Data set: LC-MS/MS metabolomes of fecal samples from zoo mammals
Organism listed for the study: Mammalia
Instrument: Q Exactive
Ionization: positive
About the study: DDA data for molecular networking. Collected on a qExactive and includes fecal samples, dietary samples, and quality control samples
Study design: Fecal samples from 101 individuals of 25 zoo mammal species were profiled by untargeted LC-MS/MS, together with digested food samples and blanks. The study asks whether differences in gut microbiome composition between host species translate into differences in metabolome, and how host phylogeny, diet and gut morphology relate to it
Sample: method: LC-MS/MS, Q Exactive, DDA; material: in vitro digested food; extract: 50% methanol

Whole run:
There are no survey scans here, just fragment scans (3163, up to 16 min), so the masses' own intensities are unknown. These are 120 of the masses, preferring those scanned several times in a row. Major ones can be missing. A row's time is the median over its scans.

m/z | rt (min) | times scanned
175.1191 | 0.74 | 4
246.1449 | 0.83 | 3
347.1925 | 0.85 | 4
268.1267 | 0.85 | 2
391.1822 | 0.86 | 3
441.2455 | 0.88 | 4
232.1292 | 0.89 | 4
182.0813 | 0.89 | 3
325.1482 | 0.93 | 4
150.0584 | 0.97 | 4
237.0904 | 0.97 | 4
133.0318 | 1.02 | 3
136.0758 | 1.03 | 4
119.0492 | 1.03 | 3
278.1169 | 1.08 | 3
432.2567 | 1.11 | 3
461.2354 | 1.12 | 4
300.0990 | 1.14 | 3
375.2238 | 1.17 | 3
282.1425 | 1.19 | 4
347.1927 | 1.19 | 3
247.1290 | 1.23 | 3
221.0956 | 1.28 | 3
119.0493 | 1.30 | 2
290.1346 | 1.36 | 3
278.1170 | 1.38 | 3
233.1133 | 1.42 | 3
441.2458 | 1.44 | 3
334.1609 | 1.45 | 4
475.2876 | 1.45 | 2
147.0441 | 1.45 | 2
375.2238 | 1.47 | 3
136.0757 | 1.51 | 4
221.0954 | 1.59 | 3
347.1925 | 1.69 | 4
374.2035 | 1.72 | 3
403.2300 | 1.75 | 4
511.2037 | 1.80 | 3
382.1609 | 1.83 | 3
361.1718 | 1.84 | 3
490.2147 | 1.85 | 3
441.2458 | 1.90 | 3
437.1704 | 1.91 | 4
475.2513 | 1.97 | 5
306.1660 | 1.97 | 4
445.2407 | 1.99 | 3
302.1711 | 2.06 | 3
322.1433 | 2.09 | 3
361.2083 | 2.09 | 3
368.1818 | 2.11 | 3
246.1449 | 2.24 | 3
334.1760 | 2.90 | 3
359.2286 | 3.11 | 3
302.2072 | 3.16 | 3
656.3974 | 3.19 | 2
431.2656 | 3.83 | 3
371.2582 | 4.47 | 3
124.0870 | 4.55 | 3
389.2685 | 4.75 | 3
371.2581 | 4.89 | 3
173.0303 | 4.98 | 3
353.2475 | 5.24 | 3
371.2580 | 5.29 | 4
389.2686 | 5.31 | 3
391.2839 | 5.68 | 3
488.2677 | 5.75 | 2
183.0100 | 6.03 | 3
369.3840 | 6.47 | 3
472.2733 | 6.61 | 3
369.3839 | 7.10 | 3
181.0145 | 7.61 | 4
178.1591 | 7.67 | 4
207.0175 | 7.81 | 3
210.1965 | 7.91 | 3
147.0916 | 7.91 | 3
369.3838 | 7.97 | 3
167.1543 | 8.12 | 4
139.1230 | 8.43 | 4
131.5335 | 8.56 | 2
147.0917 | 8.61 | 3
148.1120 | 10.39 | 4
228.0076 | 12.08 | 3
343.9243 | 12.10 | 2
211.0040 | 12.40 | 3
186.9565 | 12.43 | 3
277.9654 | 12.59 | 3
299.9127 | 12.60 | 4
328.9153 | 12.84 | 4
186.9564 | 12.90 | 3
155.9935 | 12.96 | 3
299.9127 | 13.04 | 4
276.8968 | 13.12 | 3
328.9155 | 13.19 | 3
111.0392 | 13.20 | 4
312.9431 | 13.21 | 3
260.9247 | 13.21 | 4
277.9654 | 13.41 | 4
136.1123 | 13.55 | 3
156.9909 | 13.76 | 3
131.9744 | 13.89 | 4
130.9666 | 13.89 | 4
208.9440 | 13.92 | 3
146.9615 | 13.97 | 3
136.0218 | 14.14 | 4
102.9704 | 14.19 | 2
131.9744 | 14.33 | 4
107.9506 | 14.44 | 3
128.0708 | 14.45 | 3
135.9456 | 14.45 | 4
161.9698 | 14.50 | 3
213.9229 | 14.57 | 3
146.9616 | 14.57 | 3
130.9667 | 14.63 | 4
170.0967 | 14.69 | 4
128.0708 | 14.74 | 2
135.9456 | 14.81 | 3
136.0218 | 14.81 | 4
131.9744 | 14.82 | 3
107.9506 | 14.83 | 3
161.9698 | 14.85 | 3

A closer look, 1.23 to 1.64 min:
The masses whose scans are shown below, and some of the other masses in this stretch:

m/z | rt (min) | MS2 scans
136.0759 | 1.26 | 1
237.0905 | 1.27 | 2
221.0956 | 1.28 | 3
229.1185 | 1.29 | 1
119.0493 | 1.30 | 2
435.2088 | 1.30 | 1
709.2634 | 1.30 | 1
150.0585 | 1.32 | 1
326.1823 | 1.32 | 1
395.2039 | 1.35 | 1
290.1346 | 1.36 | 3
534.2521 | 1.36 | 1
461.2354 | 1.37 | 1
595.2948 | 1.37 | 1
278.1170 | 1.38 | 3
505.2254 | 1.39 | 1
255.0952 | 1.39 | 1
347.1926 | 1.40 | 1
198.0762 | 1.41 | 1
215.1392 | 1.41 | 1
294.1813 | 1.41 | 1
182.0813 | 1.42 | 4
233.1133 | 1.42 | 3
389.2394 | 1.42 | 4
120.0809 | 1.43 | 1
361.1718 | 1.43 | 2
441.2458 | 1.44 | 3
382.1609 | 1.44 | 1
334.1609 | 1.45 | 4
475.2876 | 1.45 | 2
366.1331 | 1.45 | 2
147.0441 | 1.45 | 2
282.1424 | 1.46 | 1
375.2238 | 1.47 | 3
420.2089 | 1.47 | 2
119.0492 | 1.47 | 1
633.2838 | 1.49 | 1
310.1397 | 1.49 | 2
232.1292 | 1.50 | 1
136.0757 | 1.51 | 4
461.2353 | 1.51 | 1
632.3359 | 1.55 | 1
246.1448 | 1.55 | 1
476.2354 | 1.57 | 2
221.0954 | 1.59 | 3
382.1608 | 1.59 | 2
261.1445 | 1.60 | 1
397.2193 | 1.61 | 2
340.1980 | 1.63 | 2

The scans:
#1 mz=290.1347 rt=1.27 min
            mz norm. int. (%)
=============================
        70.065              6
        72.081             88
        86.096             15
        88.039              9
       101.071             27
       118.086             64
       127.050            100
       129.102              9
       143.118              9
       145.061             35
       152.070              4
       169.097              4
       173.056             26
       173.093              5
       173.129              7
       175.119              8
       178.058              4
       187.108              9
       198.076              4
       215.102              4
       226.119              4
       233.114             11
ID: Ion formula C11H20N3O6+; adduct and structure open. Possibly formed in the source.
Assigned peaks: 70.065: C4H8N+; 72.081: C4H10N+; 86.096: C5H12N+; 88.039: C3H6NO2+; 101.071: C4H9N2O+; 118.086: C5H12NO2+; 127.050: C5H7N2O2+; 129.102: C6H13N2O+; 143.118: C7H15N2O+; 145.061: C5H9N2O3+; 169.097: C8H13N2O2+; 173.056: C6H9N2O4+; 173.093: C7H13N2O3+; 173.129: C8H17N2O2+; 187.108: C8H15N2O3+; 198.076: C9H12NO4+ loss of C2H8N2O2; 215.102: C9H15N2O4+ loss of C2H5NO2; 226.119: C10H16N3O3+ loss of CH2O2 + H2O; 233.114: C9H17N2O5+ loss of C2H3NO

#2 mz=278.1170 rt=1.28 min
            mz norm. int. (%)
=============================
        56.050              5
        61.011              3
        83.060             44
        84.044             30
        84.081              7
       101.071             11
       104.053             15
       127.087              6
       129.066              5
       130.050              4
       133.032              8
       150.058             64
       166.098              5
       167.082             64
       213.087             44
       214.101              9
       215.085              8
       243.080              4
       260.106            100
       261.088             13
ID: C10H20N3O4S+; most likely C10H19N3O4S as [M+H]+. No structure assigned. Likely class: Carboxylic acids and derivatives.
Assigned peaks: 56.050: C3H6N+; 83.060: C4H7N2+; 84.044: C4H6NO+; 84.081: C5H10N+; 101.071: C4H9N2O+; 104.053: C4H10NS+; 127.087: C6H11N2O+; 129.066: C5H9N2O2+; 130.050: C5H8NO3+; 133.032: C5H9O2S+; 150.058: C5H12NO2S+; 166.098: C8H12N3O+; 167.082: C8H11N2O2+; 213.087: C9H13N2O4+; 214.101: C9H16N3OS+ loss of CH2O2 + H2O; 215.085: C9H15N2O2S+ loss of CH5NO2; 260.106: C10H18N3O3S+ loss of H2O
Chance of each structure for C10H19N3O4S [M+H]+: 0.45 Gln-Met, CSCCC(NC(=O)C(N)CCC(N)=O)C(=O)O; 0.55 other

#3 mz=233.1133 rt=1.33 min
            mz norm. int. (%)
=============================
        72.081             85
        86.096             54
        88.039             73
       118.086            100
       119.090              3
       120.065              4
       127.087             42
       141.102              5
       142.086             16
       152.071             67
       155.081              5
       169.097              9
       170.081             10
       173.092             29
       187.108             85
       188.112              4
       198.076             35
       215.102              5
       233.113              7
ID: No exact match. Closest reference: aspartylleucine, CC(C)CC(NC(=O)C(N)CC(=O)O)C(=O)O ([M+H]+ 247.1288), shifted by -14.0157 (-CH2). So [M+H]+ of C9H16N2O5. Most simply one CH2 fewer (demethylated form or lower homolog), position undetermined. The link is tentative.
Assigned peaks: 72.081: C4H10N+; 86.096: C5H12N+; 88.039: C3H6NO2+; 118.086: C5H12NO2+; 127.087: C6H11N2O+; 141.102: C7H13N2O+ loss of C2H4O4; 142.086: C7H12NO2+ loss of C2H5NO3; 152.071: C8H10NO2+; 155.081: C7H11N2O2+ loss of C2H6O3; 169.097: C8H13N2O2+ loss of CH2O2 + H2O; 170.081: C8H12NO3+ loss of CH5NO2; 173.092: C7H13N2O3+ loss of C2H4O2; 187.108: C8H15N2O3+ loss of CH2O2; 198.076: C9H12NO4+ loss of H2O + NH3; 215.102: C9H15N2O4+ loss of H2O; 233.113: C9H17N2O5+ precursor

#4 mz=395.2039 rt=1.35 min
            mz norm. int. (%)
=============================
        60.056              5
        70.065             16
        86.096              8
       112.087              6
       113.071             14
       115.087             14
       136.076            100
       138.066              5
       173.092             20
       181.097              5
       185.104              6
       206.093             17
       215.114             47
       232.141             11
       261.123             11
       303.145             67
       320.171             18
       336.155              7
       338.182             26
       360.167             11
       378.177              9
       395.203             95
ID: [M+H]+ of C17H26N6O5; a weak lead is Tyr-Arg-Gly, NC(N)=NCCCC(NC(=O)C(N)Cc1ccc(O)cc1)C(=O)NCC(=O)O or something close to it. Likely class: Polypeptides.
Assigned peaks: 70.065: C4H8N+; 86.096: C5H12N+; 112.087: C5H10N3+; 113.071: C5H9N2O+; 115.087: C5H11N2O+; 136.076: C8H10NO+; 138.066: C6H8N3O+; 173.092: C7H13N2O3+; 181.097: C9H13N2O2+; 185.104: C7H13N4O2+; 206.093: C10H12N3O2+; 215.114: C8H15N4O3+; 232.141: C8H18N5O3+; 261.123: C14H17N2O3+; 303.145: C15H19N4O3+ loss of C2H8N2O2; 320.171: C15H22N5O3+ loss of C2H5NO2; 336.155: C16H22N3O5+ loss of CH5N3; 338.182: C15H24N5O4+ loss of C2H3NO; 360.167: C17H22N5O4+ loss of H2O + NH3; 378.177: C17H24N5O5+ loss of NH3; 395.203: C17H27N6O5+ precursor

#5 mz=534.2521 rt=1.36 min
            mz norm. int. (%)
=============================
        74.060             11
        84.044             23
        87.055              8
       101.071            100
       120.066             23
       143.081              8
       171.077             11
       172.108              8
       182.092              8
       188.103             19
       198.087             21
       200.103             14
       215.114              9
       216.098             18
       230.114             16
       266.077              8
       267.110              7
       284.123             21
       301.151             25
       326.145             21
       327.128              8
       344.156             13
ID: Tentative composition C20H36N7O10+.
Assigned peaks: 74.060: C3H8NO+; 84.044: C4H6NO+; 87.055: C3H7N2O+; 101.071: C4H9N2O+; 120.066: C4H10NO3+; 143.081: C6H11N2O2+; 171.077: C7H11N2O3+; 172.108: C7H14N3O2+; 182.092: C8H12N3O2+; 188.103: C7H14N3O3+; 198.087: C8H12N3O3+; 200.103: C8H14N3O3+; 215.114: C8H15N4O3+; 216.098: C8H14N3O4+; 230.114: C9H16N3O4+; 266.077: C11H12N3O5+; 267.110: C11H15N4O4+; 284.123: C12H18N3O5+; 301.151: C12H21N4O5+; 327.128: C12H23O10+; 344.156: C13H22N5O6+

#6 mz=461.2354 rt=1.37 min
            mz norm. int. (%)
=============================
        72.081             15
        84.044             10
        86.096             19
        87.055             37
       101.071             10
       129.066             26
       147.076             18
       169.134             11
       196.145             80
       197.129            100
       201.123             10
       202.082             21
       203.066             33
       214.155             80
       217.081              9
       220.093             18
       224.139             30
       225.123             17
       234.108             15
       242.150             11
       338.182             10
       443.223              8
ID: C18H33N6O8+; most likely C18H32N6O8 as [M+H]+. No structure assigned.
Assigned peaks: 72.081: C4H10N+; 84.044: C4H6NO+; 86.096: C5H12N+; 87.055: C3H7N2O+; 101.071: C4H9N2O+; 129.066: C5H9N2O2+; 147.076: C5H11N2O3+; 169.134: C9H17N2O+; 196.145: C10H18N3O+; 197.129: C10H17N2O2+; 201.123: C9H17N2O3+; 202.082: C7H12N3O4+; 203.066: C7H11N2O5+; 214.155: C10H20N3O2+; 217.081: C8H13N2O5+; 220.093: C7H14N3O5+; 224.139: C11H18N3O2+; 225.123: C11H17N2O3+; 234.108: C8H16N3O5+; 242.150: C11H20N3O3+; 338.182: C15H24N5O4+

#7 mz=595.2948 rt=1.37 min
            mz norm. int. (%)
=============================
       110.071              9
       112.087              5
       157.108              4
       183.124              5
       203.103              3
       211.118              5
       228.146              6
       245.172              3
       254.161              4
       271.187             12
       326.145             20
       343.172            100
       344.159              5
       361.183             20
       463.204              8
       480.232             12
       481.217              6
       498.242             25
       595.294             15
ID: Tentative composition C24H39N10O8+.
Assigned peaks: 110.071: C5H8N3+; 112.087: C5H10N3+; 183.124: C8H15N4O+; 228.146: C9H18N5O2+; 254.161: C11H20N5O2+; 271.187: C11H23N6O2+; 326.145: C13H20N5O5+; 343.172: C13H23N6O5+; 361.183: C13H25N6O6+; 463.204: C19H27N8O6+; 480.232: C19H30N9O6+; 498.242: C19H32N9O7+ loss of C5H7NO; 595.294: C24H39N10O8+ precursor
Chance of each structure for C24H38N10O8 [M+H]+: 0.22 CC(NC(=O)C(N)CCCN=C(N)N)C(=O)NC(CC(=O)O)C(=O)NC(Cc1cnc[nH]1)C(=O)N1CCCC1C(=O)O; 0.03 N=C(N)NCCCC(NC(=O)C(N)CCC(=O)O)C(=O)NCC(=O)NC(Cc1cnc[nH]1)C(=O)N1CCCC1C(=O)O (in silico); 0.75 other

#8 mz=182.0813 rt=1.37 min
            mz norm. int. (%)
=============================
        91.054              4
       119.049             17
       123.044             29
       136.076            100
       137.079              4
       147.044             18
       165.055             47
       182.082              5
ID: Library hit: Tyrosine; C9H11NO3; [M+H]+; NC(Cc1ccc(O)cc1)C(=O)O. No standard was run, so an isomer is possible.
Assigned peaks: 91.054: C7H7+ loss of C2H5NO3; 119.049: C8H7O+ loss of CH5NO2; 123.044: C7H7O2+ loss of C2H5NO; 136.076: C8H10NO+ loss of CH2O2; 147.044: C9H7O2+ loss of H2O + NH3; 165.055: C9H9O3+ loss of NH3; 182.082: C9H12NO3+ precursor

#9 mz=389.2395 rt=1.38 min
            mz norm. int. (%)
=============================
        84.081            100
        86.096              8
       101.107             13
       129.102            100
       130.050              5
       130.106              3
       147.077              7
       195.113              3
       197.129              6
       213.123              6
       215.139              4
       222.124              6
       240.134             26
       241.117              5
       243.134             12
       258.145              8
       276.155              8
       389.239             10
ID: C17H33N4O6+; most likely C17H32N4O6 as [M+H]+. No structure assigned.
Assigned peaks: 84.081: C5H10N+; 86.096: C5H12N+; 101.107: C5H13N2+; 129.102: C6H13N2O+; 130.050: C5H8NO3+; 147.077: C5H11N2O3+; 197.129: C10H17N2O2+; 213.123: C10H17N2O3+; 240.134: C11H18N3O3+; 243.134: C11H19N2O4+; 258.145: C11H20N3O4+; 276.155: C11H22N3O5+; 389.239: C17H33N4O6+ precursor
Chance of each structure for C17H32N4O6 [M+H]+: 0.08 Lys-Glu-Ile, CCC(C)C(NC(=O)C(CCC(=O)O)NC(=O)C(N)CCCCN)C(=O)O; 0.08 Lys-Glu-Leu, CC(C)CC(NC(=O)C(CCC(=O)O)NC(=O)C(N)CCCCN)C(=O)O; 0.84 other

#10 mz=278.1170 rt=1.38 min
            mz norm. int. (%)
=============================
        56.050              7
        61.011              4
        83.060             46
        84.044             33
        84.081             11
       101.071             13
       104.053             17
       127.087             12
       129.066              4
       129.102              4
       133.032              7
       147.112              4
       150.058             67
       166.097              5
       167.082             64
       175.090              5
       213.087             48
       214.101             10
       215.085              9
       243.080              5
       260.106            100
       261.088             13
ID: C10H20N3O4S+; most likely C10H19N3O4S as [M+H]+. No structure assigned.
Assigned peaks: 56.050: C3H6N+; 61.011: C2H5S+; 83.060: C4H7N2+; 84.044: C4H6NO+; 84.081: C5H10N+; 101.071: C4H9N2O+; 104.053: C4H10NS+; 127.087: C6H11N2O+; 129.066: C5H9N2O2+; 129.102: C6H13N2O+; 133.032: C5H9O2S+; 150.058: C5H12NO2S+; 166.097: C8H12N3O+; 167.082: C8H11N2O2+; 175.090: C7H15N2OS+; 213.087: C9H13N2O4+; 214.101: C9H16N3OS+ loss of CH2O2 + H2O; 215.085: C9H15N2O2S+ loss of CH5NO2; 243.080: C10H15N2O3S+ loss of H2O + NH3; 260.106: C10H18N3O3S+ loss of H2O
Chance of each structure for C10H19N3O4S [M+H]+: 0.45 Gln-Met, CSCCC(NC(=O)C(N)CCC(N)=O)C(=O)O; 0.55 other

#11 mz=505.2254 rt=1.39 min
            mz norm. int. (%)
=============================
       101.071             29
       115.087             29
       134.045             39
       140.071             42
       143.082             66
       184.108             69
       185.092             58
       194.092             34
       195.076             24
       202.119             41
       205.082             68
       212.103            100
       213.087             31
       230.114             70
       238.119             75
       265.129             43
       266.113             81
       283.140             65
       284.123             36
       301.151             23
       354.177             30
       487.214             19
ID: Losses from the precursor: H2O to 487.214. Ranked ion formulas (unconfirmed): C19H33N6O10+, score 0.64. The first would be C19H32N6O10 as [M+H]+. Assuming C19H33N6O10+: fragment formulas: 487.214 C19H31N6O9+, 301.151 C12H21N4O5+, 283.140 C12H19N4O4+, 266.113 C12H16N3O4+, 265.129 C12H17N4O3+, 238.119 C11H16N3O3+, 230.114 C9H16N3O4+, 213.087 C9H13N2O4+, 212.103 C9H14N3O3+, 205.082 C7H13N2O5+, 202.119 C8H16N3O3+, 195.076 C9H11N2O3+, 194.092 C9H12N3O2+, 185.092 C8H13N2O3+, 184.108 C8H14N3O2+, 143.082 C6H11N2O2+, 140.071 C7H10NO2+, 134.045 C4H8NO4+, 115.087 C5H11N2O+, 101.071 C4H9N2O+.

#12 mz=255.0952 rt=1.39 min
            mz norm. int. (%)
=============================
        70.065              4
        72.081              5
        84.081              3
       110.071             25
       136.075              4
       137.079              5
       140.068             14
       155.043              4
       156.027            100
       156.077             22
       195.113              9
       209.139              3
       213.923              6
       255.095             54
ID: Appears at about the same time as scan 3, and the two masses fit one molecule, C9H16N2O5, as [M+H]+ there and [M+Na]+ here. [M+Na]+ of C9H16N2O5; a weak lead is Aspartyl-Valine, CC(C)C(NC(=O)C(N)CC(=O)O)C(=O)O or something close to it.
Assigned peaks: 72.081: C4H10N+; 136.075: C8H10NO+; 140.068: C5H11NNaO2+; 156.027: C4H7NNaO4+ loss of C5H9NO; 255.095: C9H16N2NaO5+ precursor

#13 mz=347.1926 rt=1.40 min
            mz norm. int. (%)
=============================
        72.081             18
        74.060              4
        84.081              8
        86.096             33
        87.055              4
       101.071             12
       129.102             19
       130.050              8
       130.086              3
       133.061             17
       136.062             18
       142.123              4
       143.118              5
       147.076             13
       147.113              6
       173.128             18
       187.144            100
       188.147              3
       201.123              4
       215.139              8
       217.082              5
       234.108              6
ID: C14H27N4O6+; most likely C14H26N4O6 as [M+H]+. No structure assigned.
Assigned peaks: 72.081: C4H10N+; 84.081: C5H10N+; 86.096: C5H12N+; 101.071: C4H9N2O+; 129.102: C6H13N2O+; 130.050: C5H8NO3+; 133.061: C4H9N2O3+; 142.123: C8H16NO+; 143.118: C7H15N2O+; 147.076: C5H11N2O3+; 147.113: C6H15N2O2+; 173.128: C8H17N2O2+; 187.144: C9H19N2O2+; 201.123: C9H17N2O3+; 215.139: C10H19N2O3+; 217.082: C8H13N2O5+; 234.108: C8H16N3O5+
Chance of each structure for C14H26N4O6 [M+H]+: 0.12 Thr-Leu-Asn, CC(C)CC(NC(=O)C(N)C(C)O)C(=O)NC(CC(N)=O)C(=O)O; 0.03 Thr-Ile-Asn, CCC(C)C(NC(=O)C(N)C(C)O)C(=O)NC(CC(N)=O)C(=O)O; 0.85 other

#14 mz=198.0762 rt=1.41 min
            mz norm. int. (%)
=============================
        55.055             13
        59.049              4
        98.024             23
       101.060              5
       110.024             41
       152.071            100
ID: Ion formula C9H12NO4+; adduct and structure open. Possibly formed in the source.
Assigned peaks: 55.055: C4H7+; 59.049: C3H7O+; 98.024: C4H4NO2+; 101.060: C5H9O2+ loss of C4H3NO2; 110.024: C5H4NO2+ loss of C4H8O2; 152.071: C8H10NO2+ loss of CH2O2

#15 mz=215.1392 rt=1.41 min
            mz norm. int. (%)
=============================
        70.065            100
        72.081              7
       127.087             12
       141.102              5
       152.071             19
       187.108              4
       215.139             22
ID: C10H18N2O3, [M+H]+: H-Pro-Val-OH or an isomer (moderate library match). CC(C)C(NC(=O)C1CCCN1)C(=O)O.
Assigned peaks: 70.065: C4H8N+; 72.081: C4H10N+; 215.139: C10H19N2O3+ precursor

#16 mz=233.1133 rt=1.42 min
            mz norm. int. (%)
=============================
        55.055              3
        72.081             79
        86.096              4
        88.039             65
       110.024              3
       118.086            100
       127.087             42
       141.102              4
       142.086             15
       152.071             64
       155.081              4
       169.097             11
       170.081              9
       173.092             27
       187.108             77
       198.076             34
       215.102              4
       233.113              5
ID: Elutes with scan 12, and together they fit one molecule, C9H16N2O5, as [M+Na]+ there and [M+H]+ here. The ion is then C9H17N2O5+.
Assigned peaks: 55.055: C4H7+; 72.081: C4H10N+; 86.096: C5H12N+; 88.039: C3H6NO2+; 110.024: C5H4NO2+; 118.086: C5H12NO2+; 127.087: C6H11N2O+; 141.102: C7H13N2O+ loss of C2H4O4; 142.086: C7H12NO2+ loss of C2H5NO3; 152.071: C8H10NO2+; 155.081: C7H11N2O2+ loss of C2H6O3; 169.097: C8H13N2O2+ loss of CH2O2 + H2O; 170.081: C8H12NO3+ loss of CH5NO2; 173.092: C7H13N2O3+ loss of C2H4O2; 187.108: C8H15N2O3+ loss of CH2O2; 198.076: C9H12NO4+ loss of H2O + NH3; 215.102: C9H15N2O4+ loss of H2O; 233.113: C9H17N2O5+ precursor

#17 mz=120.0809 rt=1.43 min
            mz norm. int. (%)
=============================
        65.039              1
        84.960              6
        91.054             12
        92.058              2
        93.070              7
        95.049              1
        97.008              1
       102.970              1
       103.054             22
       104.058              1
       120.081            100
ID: Ion formula C8H10N+; adduct and structure open. Possibly formed in the source.
Assigned peaks: 91.054: C7H7+ loss of CH3N; 93.070: C7H9+ loss of HCN; 103.054: C8H7+ loss of NH3; 120.081: C8H10N+ precursor

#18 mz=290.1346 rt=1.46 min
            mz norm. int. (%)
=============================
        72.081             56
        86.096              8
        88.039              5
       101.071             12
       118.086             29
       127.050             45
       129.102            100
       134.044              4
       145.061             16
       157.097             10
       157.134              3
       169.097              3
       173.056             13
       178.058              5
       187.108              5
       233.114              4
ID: Ion formula C11H20N3O6+; adduct and structure open. Possibly formed in the source.
Assigned peaks: 72.081: C4H10N+; 86.096: C5H12N+; 88.039: C3H6NO2+; 101.071: C4H9N2O+; 118.086: C5H12NO2+; 127.050: C5H7N2O2+; 129.102: C6H13N2O+; 145.061: C5H9N2O3+; 157.097: C7H13N2O2+; 173.056: C6H9N2O4+; 187.108: C8H15N2O3+; 233.114: C9H17N2O5+ loss of C2H3NO

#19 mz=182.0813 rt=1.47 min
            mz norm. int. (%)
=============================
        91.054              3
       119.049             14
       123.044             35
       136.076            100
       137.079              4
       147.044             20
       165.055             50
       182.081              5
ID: Putatively Tyrosine (C9H11NO3, [M+H]+): NC(Cc1ccc(O)cc1)C(=O)O.
Assigned peaks: 91.054: C7H7+ loss of C2H5NO3; 119.049: C8H7O+ loss of CH5NO2; 123.044: C7H7O2+ loss of C2H5NO; 136.076: C8H10NO+ loss of CH2O2; 147.044: C9H7O2+ loss of H2O + NH3; 165.055: C9H9O3+ loss of NH3; 182.081: C9H12NO3+ precursor

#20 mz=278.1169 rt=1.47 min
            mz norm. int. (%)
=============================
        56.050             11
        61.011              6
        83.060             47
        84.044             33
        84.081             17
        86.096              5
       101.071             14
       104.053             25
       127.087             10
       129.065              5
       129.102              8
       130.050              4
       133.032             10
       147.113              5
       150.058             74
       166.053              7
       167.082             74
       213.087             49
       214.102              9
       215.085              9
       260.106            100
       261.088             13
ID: C10H20N3O4S+; most likely C10H19N3O4S as [M+H]+. No structure assigned.
Assigned peaks: 56.050: C3H6N+; 61.011: C2H5S+; 83.060: C4H7N2+; 84.044: C4H6NO+; 84.081: C5H10N+; 86.096: C5H12N+; 101.071: C4H9N2O+; 104.053: C4H10NS+; 127.087: C6H11N2O+; 129.065: C5H9N2O2+; 129.102: C6H13N2O+; 130.050: C5H8NO3+; 133.032: C5H9O2S+; 147.113: C6H15N2O2+; 150.058: C5H12NO2S+; 166.053: C5H12NO3S+; 167.082: C8H11N2O2+; 213.087: C9H13N2O4+; 214.102: C9H16N3OS+ loss of CH2O2 + H2O; 215.085: C9H15N2O2S+ loss of CH5NO2; 260.106: C10H18N3O3S+ loss of H2O
Chance of each structure for C10H19N3O4S [M+H]+: 0.45 Gln-Met, CSCCC(NC(=O)C(N)CCC(N)=O)C(=O)O; 0.55 other

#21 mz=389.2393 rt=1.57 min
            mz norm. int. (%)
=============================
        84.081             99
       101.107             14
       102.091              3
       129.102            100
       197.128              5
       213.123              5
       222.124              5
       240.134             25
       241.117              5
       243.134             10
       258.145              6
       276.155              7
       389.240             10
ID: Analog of H-Lys-Leu-OH (CC(C)CC(NC(=O)C(N)CCCCN)C(=O)O); mass difference +129.0426, +C5H7NO3. That gives C17H32N4O6 ([M+H]+). The link is tentative.
Assigned peaks: 84.081: C5H10N+; 101.107: C5H13N2+; 129.102: C6H13N2O+; 213.123: C10H17N2O3+; 243.134: C11H19N2O4+; 258.145: C11H20N3O4+; 276.155: C11H22N3O5+; 389.240: C17H33N4O6+ precursor

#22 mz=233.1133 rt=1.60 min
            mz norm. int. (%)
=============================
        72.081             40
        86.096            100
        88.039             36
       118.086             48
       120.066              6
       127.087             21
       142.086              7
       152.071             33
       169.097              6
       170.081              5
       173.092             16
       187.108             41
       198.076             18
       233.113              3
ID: This mass peaks at the same time as that of scan 12, and the two masses fit one molecule, C9H16N2O5, as [M+Na]+ there and [M+H]+ here. So this ion is probably C9H17N2O5+.
Assigned peaks: 72.081: C4H10N+; 86.096: C5H12N+; 88.039: C3H6NO2+; 118.086: C5H12NO2+; 127.087: C6H11N2O+; 142.086: C7H12NO2+ loss of C2H5NO3; 152.071: C8H10NO2+; 169.097: C8H13N2O2+ loss of CH2O2 + H2O; 170.081: C8H12NO3+ loss of CH5NO2; 173.092: C7H13N2O3+ loss of C2H4O2; 187.108: C8H15N2O3+ loss of CH2O2; 198.076: C9H12NO4+ loss of H2O + NH3; 233.113: C9H17N2O5+ precursor

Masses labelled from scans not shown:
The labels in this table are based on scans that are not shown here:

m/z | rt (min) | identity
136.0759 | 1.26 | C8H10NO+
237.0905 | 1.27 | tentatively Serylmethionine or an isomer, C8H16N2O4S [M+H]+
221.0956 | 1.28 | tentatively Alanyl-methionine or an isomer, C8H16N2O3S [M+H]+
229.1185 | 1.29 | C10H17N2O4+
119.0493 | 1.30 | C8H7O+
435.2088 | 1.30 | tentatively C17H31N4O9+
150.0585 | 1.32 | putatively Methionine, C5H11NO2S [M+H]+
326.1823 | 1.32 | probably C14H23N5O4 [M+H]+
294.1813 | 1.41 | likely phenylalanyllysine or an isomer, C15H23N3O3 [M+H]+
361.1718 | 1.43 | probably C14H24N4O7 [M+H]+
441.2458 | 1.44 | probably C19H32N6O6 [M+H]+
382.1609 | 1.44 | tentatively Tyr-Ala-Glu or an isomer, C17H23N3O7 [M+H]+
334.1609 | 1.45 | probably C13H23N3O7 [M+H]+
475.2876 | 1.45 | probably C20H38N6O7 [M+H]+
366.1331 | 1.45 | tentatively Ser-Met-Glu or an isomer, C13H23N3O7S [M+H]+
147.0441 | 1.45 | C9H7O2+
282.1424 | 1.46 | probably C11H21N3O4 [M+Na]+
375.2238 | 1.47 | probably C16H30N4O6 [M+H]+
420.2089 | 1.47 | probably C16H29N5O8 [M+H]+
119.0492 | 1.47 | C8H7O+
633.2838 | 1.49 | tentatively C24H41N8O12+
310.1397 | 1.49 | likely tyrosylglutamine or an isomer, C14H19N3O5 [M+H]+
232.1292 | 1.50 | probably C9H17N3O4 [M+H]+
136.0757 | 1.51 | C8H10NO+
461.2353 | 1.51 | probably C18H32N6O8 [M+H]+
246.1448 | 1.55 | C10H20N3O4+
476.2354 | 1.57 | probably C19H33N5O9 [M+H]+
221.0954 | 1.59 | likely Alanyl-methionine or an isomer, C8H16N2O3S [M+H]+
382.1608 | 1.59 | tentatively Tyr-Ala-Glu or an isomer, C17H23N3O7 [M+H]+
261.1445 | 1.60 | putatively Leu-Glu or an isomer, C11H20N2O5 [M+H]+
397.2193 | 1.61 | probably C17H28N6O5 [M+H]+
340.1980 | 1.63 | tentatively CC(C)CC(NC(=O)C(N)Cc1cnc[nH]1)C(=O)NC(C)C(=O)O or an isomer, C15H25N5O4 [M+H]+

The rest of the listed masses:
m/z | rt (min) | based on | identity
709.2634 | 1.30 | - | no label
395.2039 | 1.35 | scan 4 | tentatively Tyr-Arg-Gly or an isomer, C17H26N6O5 [M+H]+
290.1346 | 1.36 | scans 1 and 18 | C11H20N3O6+
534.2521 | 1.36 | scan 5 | tentatively C20H36N7O10+
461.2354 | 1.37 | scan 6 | probably C18H32N6O8 [M+H]+
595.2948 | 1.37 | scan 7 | tentatively C24H39N10O8+
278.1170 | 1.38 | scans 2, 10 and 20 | probably C10H19N3O4S [M+H]+
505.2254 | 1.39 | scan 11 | no label
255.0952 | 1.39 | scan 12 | tentatively Aspartyl-Valine or an isomer, C9H16N2O5 [M+Na]+
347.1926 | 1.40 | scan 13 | probably C14H26N4O6 [M+H]+
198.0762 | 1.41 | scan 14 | C9H12NO4+
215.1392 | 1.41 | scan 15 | tentatively H-Pro-Val-OH or an isomer, C10H18N2O3 [M+H]+
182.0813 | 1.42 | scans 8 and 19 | putatively Tyrosine, C9H11NO3 [M+H]+
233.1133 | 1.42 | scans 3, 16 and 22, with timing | probably [M+H]+ of the molecule that gives 255.0952 (tentatively Aspartyl-Valine or an isomer)
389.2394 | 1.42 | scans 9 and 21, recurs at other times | probably C17H32N4O6 [M+H]+ (perhaps background, or a peak's tail)
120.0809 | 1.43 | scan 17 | C8H10N+
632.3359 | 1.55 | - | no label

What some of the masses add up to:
- At 1.39 min, 2 masses probably come from one molecule, tentatively Aspartyl-Valine or an isomer (C9H16N2O5): 255.0952 [M+Na]+ and 233.1133 [M+H]+.